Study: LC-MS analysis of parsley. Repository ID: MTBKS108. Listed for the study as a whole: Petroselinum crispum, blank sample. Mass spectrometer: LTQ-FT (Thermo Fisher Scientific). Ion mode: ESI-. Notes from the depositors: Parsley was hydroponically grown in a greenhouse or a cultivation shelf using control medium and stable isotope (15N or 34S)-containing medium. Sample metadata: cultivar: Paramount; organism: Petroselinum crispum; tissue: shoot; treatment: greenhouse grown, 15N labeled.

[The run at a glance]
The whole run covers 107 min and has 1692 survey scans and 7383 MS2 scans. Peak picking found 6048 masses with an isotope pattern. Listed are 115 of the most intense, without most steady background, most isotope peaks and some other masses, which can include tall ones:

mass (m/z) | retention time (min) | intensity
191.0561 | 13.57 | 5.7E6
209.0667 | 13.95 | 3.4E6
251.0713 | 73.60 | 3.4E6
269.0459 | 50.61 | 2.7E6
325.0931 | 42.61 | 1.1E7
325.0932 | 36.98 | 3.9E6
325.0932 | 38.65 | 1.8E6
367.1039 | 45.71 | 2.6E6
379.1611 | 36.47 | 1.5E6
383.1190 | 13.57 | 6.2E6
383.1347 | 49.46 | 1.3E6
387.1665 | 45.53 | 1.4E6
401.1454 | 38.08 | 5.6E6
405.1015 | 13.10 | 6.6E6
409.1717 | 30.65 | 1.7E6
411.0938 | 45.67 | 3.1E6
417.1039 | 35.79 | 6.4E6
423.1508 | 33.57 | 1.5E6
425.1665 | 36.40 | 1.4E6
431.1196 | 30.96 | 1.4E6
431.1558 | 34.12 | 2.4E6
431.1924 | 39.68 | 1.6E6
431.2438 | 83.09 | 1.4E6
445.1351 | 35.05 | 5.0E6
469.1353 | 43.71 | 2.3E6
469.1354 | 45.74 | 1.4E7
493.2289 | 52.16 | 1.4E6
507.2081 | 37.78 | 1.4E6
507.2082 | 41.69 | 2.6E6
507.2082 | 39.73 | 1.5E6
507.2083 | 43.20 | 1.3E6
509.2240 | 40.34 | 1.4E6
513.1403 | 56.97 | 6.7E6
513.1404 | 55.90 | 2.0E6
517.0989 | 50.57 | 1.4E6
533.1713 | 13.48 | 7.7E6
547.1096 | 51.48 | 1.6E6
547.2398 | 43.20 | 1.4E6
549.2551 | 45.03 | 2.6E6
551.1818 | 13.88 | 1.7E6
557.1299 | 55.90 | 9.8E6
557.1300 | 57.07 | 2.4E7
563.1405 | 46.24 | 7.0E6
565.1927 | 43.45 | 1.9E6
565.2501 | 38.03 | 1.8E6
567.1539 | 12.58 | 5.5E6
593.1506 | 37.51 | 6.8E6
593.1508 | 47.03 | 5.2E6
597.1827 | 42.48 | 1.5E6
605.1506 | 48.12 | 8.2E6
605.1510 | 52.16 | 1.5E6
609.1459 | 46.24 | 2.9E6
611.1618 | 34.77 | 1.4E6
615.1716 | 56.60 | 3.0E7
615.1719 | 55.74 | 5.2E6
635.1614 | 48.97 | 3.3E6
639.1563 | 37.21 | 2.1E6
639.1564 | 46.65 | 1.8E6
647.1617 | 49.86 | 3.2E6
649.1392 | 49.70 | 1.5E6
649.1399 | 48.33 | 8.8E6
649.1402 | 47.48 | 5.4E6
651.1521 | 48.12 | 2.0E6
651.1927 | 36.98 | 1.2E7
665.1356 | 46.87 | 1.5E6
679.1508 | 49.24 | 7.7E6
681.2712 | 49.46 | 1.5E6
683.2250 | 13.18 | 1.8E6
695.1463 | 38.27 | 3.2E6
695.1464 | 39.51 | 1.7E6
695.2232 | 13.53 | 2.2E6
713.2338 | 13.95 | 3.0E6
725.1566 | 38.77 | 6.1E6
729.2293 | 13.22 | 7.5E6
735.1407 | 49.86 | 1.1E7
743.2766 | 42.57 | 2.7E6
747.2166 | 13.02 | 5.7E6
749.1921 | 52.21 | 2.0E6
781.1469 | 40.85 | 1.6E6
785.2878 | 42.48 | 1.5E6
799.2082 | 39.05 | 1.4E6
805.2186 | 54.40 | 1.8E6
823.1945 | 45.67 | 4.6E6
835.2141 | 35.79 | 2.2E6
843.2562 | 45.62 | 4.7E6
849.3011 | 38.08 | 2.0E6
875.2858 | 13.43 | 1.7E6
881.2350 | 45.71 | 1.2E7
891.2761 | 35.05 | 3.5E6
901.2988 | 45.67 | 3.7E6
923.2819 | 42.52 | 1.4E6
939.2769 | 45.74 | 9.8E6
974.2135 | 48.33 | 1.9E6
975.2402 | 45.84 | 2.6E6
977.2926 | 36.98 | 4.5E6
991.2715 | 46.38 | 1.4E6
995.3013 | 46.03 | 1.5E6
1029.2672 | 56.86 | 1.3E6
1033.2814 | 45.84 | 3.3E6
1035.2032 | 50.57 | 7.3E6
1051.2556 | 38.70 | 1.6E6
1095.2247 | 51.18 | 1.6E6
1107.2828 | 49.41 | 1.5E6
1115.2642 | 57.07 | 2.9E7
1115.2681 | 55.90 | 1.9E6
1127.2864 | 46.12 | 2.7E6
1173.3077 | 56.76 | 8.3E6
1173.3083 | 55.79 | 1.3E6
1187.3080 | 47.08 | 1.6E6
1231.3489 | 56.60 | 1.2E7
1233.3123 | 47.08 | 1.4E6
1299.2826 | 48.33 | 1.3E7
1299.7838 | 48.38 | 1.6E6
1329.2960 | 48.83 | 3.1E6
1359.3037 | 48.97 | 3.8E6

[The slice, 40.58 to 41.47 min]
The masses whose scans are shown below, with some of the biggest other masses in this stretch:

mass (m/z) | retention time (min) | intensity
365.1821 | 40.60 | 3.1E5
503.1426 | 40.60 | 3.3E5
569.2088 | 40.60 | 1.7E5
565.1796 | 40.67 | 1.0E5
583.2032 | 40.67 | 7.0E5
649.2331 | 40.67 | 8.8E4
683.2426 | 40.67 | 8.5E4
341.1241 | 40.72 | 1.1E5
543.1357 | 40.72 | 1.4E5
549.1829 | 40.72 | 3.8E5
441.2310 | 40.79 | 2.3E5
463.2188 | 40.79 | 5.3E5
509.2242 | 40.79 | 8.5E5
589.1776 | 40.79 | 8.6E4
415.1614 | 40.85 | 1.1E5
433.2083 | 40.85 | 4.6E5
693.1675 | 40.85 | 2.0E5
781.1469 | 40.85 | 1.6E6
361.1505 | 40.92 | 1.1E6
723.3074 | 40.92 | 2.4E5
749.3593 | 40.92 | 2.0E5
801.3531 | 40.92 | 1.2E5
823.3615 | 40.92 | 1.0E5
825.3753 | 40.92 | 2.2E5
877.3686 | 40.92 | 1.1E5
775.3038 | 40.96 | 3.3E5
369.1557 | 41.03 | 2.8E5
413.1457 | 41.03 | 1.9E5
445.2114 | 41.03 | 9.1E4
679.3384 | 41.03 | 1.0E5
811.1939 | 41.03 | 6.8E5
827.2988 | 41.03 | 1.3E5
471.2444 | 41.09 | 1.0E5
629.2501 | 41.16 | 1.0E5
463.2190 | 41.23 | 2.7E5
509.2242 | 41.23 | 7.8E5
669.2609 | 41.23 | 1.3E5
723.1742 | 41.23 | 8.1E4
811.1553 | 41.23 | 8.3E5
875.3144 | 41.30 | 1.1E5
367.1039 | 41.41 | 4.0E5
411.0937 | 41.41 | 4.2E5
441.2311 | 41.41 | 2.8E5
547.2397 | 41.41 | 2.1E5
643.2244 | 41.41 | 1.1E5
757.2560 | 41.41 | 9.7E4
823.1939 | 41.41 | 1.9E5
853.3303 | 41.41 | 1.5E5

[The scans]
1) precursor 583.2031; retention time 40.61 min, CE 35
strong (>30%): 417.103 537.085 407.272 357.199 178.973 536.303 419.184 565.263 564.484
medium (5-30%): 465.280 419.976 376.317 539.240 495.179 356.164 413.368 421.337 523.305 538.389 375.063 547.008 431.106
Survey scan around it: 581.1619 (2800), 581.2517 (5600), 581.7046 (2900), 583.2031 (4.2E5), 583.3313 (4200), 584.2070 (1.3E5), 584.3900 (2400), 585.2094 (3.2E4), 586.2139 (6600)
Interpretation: Best ion formula, uncertain: C27H35O14-. This scan alone may not settle the call. Much of the strong signal is not assigned to this ion.

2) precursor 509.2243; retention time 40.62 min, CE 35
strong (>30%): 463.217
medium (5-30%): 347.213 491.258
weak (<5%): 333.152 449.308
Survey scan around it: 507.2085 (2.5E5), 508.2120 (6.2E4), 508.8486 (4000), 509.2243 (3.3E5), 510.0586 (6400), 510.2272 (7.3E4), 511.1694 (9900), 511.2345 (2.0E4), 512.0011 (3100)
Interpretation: Best ion formula, uncertain: C22H37O13-. Estimated probability 0.79.
Assigned peaks:
463.217 C21H35O11- loss of CH2O2

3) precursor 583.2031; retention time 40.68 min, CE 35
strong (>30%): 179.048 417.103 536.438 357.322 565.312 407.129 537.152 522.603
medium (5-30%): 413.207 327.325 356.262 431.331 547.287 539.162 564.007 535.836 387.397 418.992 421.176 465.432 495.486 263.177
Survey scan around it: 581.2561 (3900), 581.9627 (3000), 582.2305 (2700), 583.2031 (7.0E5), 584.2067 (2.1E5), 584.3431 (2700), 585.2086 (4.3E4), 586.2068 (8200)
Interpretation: Best ion formula, uncertain: C27H35O14-. This scan alone may not settle the call. Much of the strong signal is not assigned to this ion.

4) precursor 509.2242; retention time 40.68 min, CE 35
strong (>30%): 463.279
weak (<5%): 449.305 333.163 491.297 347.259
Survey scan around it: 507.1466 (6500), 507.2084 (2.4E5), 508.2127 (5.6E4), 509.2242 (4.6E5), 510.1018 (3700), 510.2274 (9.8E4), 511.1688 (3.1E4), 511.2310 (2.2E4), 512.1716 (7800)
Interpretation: Best ion formula, uncertain: C22H37O13-. This scan alone may not settle the call. Much of the strong signal is not assigned to this ion.

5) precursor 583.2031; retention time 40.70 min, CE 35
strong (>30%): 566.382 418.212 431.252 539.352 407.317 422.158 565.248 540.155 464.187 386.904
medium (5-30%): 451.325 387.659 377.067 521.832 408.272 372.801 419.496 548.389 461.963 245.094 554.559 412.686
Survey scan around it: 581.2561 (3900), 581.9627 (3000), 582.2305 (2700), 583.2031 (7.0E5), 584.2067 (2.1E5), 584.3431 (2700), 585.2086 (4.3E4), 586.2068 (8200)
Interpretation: Best ion formula, uncertain: C27H35O14-. This scan alone may not settle the call. Much of the strong signal is not assigned to this ion.

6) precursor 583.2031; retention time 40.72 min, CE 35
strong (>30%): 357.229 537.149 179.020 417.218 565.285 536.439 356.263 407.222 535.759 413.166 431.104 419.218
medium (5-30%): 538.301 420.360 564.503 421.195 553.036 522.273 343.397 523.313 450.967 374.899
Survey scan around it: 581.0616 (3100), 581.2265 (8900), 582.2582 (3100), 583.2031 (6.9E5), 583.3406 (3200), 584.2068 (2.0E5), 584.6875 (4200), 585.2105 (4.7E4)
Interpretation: Best ion formula, uncertain: C27H35O14-. This scan alone may not settle the call. Much of the strong signal is not assigned to this ion.

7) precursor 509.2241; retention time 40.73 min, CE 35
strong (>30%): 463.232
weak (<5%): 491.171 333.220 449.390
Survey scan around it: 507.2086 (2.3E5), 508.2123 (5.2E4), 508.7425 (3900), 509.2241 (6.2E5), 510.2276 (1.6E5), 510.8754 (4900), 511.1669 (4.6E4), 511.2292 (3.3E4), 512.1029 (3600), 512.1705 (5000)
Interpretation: Best ion formula, uncertain: C22H37O13-. This scan alone may not settle the call. Much of the strong signal is not assigned to this ion.

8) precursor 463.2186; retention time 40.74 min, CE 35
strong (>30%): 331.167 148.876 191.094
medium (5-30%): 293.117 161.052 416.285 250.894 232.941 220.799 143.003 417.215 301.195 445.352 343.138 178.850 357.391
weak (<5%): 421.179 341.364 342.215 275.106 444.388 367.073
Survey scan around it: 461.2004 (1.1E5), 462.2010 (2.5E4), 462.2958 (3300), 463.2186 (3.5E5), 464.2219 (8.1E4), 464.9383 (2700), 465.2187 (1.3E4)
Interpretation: Best ion formula, uncertain: C21H35O11-. This scan alone may not settle the call. Much of the strong signal is not assigned to this ion.

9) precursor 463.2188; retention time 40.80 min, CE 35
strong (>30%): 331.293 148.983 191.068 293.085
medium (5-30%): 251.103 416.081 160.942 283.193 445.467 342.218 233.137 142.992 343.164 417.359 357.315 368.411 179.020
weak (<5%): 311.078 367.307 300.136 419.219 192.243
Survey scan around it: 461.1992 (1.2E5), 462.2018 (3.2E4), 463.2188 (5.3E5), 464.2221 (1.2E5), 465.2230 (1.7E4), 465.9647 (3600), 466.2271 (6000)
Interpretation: Best ion formula, uncertain: C21H35O11-. This scan alone may not settle the call. Much of the strong signal is not assigned to this ion.

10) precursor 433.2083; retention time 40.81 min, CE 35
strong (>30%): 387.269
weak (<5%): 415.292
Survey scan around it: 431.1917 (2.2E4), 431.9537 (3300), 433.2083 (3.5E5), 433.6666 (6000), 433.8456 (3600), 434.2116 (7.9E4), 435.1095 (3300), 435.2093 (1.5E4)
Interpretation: Composition C20H33O10-; not identified further. This scan alone may not settle the call. Much of the strong signal is not assigned to this ion.

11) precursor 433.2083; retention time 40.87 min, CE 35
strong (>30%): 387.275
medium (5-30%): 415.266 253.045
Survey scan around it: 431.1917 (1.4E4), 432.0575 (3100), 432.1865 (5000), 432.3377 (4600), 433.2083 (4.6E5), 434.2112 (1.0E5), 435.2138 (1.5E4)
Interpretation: Composition C20H33O10-; not identified further. This scan alone may not settle the call. Much of the strong signal is not assigned to this ion.

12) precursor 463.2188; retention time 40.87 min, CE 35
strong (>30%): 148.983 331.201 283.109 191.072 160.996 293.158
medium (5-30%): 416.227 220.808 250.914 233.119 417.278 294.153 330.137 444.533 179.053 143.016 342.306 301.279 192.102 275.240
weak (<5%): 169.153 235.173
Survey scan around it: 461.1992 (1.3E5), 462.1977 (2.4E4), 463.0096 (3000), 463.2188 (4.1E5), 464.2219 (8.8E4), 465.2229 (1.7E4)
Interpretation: Best ion formula, uncertain: C21H35O11-. This scan alone may not settle the call. Much of the strong signal is not assigned to this ion.

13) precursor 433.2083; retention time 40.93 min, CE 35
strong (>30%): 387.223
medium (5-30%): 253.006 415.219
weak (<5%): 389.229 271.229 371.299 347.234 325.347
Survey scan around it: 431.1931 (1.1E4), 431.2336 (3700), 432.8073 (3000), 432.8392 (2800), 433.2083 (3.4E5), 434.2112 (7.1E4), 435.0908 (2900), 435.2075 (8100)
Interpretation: Composition C20H33O10-; not identified further. This scan alone may not settle the call. Much of the strong signal is not assigned to this ion.

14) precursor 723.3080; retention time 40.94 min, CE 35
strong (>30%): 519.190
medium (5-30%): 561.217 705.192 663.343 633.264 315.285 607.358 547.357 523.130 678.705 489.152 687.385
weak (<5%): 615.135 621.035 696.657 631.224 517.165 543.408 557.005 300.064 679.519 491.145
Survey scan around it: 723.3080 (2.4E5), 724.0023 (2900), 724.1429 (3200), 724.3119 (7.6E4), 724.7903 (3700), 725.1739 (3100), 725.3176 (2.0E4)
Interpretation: Ranked ion formulas (unconfirmed): C27H56N4O12PS2- 0.18.

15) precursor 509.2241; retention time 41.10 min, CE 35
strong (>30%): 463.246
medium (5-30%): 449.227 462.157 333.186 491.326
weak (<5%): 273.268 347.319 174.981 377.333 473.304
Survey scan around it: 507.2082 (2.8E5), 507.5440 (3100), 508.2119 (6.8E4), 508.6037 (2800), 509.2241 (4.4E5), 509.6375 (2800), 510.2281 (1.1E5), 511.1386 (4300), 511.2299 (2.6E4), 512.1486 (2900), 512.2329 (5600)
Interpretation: Best ion formula, uncertain: C22H37O13-. This scan alone may not settle the call. Much of the strong signal is not assigned to this ion.

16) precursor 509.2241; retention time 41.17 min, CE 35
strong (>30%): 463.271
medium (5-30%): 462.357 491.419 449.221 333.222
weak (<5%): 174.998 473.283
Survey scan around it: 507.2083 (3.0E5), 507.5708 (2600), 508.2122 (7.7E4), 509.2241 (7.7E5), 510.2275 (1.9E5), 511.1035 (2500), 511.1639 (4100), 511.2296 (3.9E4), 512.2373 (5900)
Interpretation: Best ion formula, uncertain: C22H37O13-. This scan alone may not settle the call. Much of the strong signal is not assigned to this ion.

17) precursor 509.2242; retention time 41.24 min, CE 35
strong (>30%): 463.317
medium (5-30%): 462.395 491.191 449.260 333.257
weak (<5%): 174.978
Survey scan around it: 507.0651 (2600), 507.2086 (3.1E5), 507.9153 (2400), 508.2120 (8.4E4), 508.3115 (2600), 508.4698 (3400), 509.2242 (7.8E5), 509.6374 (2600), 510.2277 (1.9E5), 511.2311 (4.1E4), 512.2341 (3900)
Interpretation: Best ion formula, uncertain: C22H37O13-. This scan alone may not settle the call. Much of the strong signal is not assigned to this ion.

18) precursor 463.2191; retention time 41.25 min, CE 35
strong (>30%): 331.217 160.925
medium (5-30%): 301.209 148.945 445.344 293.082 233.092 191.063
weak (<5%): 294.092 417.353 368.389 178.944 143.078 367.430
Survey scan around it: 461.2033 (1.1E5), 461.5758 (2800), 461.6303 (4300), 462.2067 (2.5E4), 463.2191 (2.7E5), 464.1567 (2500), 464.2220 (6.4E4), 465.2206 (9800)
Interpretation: Best ion formula, uncertain: C21H35O11-. This scan alone may not settle the call. Much of the strong signal is not assigned to this ion.

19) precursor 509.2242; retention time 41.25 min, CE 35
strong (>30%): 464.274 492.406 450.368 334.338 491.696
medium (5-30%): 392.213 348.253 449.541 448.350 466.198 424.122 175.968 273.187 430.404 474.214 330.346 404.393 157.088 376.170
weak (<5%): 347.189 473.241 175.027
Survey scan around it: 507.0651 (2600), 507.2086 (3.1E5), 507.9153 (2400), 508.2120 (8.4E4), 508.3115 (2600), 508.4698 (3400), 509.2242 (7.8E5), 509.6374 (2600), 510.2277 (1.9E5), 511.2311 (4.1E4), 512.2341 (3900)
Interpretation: Best ion formula, uncertain: C22H37O13-. Much of the strong signal is not assigned to this ion.

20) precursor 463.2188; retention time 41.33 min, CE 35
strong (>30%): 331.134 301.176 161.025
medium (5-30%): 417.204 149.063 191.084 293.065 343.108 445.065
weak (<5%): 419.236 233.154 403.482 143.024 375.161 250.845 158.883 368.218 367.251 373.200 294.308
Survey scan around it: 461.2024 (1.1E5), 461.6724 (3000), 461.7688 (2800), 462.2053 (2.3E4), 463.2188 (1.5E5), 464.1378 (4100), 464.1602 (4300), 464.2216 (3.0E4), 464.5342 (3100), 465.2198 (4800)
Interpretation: Best ion formula, uncertain: C21H35O11-. This scan alone may not settle the call. Much of the strong signal is not assigned to this ion.

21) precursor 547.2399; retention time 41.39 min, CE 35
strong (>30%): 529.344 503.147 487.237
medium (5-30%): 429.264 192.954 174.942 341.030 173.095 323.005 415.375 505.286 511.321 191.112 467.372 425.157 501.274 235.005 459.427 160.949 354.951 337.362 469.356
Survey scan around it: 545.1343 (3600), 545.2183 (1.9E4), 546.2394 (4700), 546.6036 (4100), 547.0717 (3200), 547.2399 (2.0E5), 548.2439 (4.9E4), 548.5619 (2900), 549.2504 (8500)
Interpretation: Best ion formula, uncertain: C25H39O13-. This scan alone may not settle the call. Much of the strong signal is not assigned to this ion.

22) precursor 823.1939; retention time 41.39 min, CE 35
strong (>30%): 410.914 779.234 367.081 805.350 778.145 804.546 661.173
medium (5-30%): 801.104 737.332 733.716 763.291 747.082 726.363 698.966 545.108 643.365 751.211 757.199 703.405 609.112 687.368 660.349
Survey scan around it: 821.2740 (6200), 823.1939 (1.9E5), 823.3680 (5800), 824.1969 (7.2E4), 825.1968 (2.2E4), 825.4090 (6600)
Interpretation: Best ion formula, uncertain: C36H39O22-. Much of the strong signal is not assigned to this ion.

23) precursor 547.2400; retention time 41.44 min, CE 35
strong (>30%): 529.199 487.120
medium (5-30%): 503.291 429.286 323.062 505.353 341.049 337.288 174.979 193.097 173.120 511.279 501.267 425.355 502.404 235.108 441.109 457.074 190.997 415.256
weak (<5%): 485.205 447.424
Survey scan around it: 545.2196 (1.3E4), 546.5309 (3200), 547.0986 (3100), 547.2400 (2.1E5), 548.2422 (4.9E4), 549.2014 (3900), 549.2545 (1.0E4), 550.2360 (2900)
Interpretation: Best ion formula, uncertain: C25H39O13-. This scan alone may not settle the call. Much of the strong signal is not assigned to this ion.

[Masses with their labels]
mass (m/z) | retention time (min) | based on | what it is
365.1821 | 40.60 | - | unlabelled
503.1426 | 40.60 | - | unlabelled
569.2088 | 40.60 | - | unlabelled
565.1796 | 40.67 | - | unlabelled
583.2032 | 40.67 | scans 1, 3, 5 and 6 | tentatively C27H35O14- (the spectrum may be mixed)
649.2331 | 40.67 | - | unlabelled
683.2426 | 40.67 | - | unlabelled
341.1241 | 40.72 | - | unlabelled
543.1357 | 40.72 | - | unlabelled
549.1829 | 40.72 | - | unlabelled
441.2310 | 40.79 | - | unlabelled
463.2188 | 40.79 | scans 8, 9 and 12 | tentatively C21H35O11- (the spectrum may be mixed)
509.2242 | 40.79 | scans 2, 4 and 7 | tentatively C22H37O13-
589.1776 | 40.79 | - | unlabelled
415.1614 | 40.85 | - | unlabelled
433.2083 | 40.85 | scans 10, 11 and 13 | probably C20H33O10- (the spectrum may be mixed)
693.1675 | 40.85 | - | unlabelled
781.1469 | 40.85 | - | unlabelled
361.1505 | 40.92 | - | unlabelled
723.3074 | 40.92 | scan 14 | unlabelled
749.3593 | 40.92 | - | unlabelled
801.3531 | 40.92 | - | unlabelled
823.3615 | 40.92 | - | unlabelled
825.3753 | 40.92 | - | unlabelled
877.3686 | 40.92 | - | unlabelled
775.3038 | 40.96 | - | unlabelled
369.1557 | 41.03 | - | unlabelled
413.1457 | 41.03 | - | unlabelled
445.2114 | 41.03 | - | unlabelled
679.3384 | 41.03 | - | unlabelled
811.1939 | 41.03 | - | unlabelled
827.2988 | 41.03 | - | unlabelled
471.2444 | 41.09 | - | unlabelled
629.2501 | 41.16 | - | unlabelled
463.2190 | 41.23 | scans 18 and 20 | tentatively C21H35O11- (the spectrum may be mixed)
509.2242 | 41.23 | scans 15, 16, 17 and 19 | tentatively C22H37O13- (the spectrum may be mixed)
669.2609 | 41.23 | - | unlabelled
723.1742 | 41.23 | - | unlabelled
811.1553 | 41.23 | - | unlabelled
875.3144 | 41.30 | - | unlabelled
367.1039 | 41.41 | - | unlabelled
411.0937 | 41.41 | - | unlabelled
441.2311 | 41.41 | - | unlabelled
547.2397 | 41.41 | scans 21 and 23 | tentatively C25H39O13- (the spectrum may be mixed)
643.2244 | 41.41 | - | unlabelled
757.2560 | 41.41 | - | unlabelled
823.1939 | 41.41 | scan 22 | tentatively C36H39O22- (the spectrum may be mixed)
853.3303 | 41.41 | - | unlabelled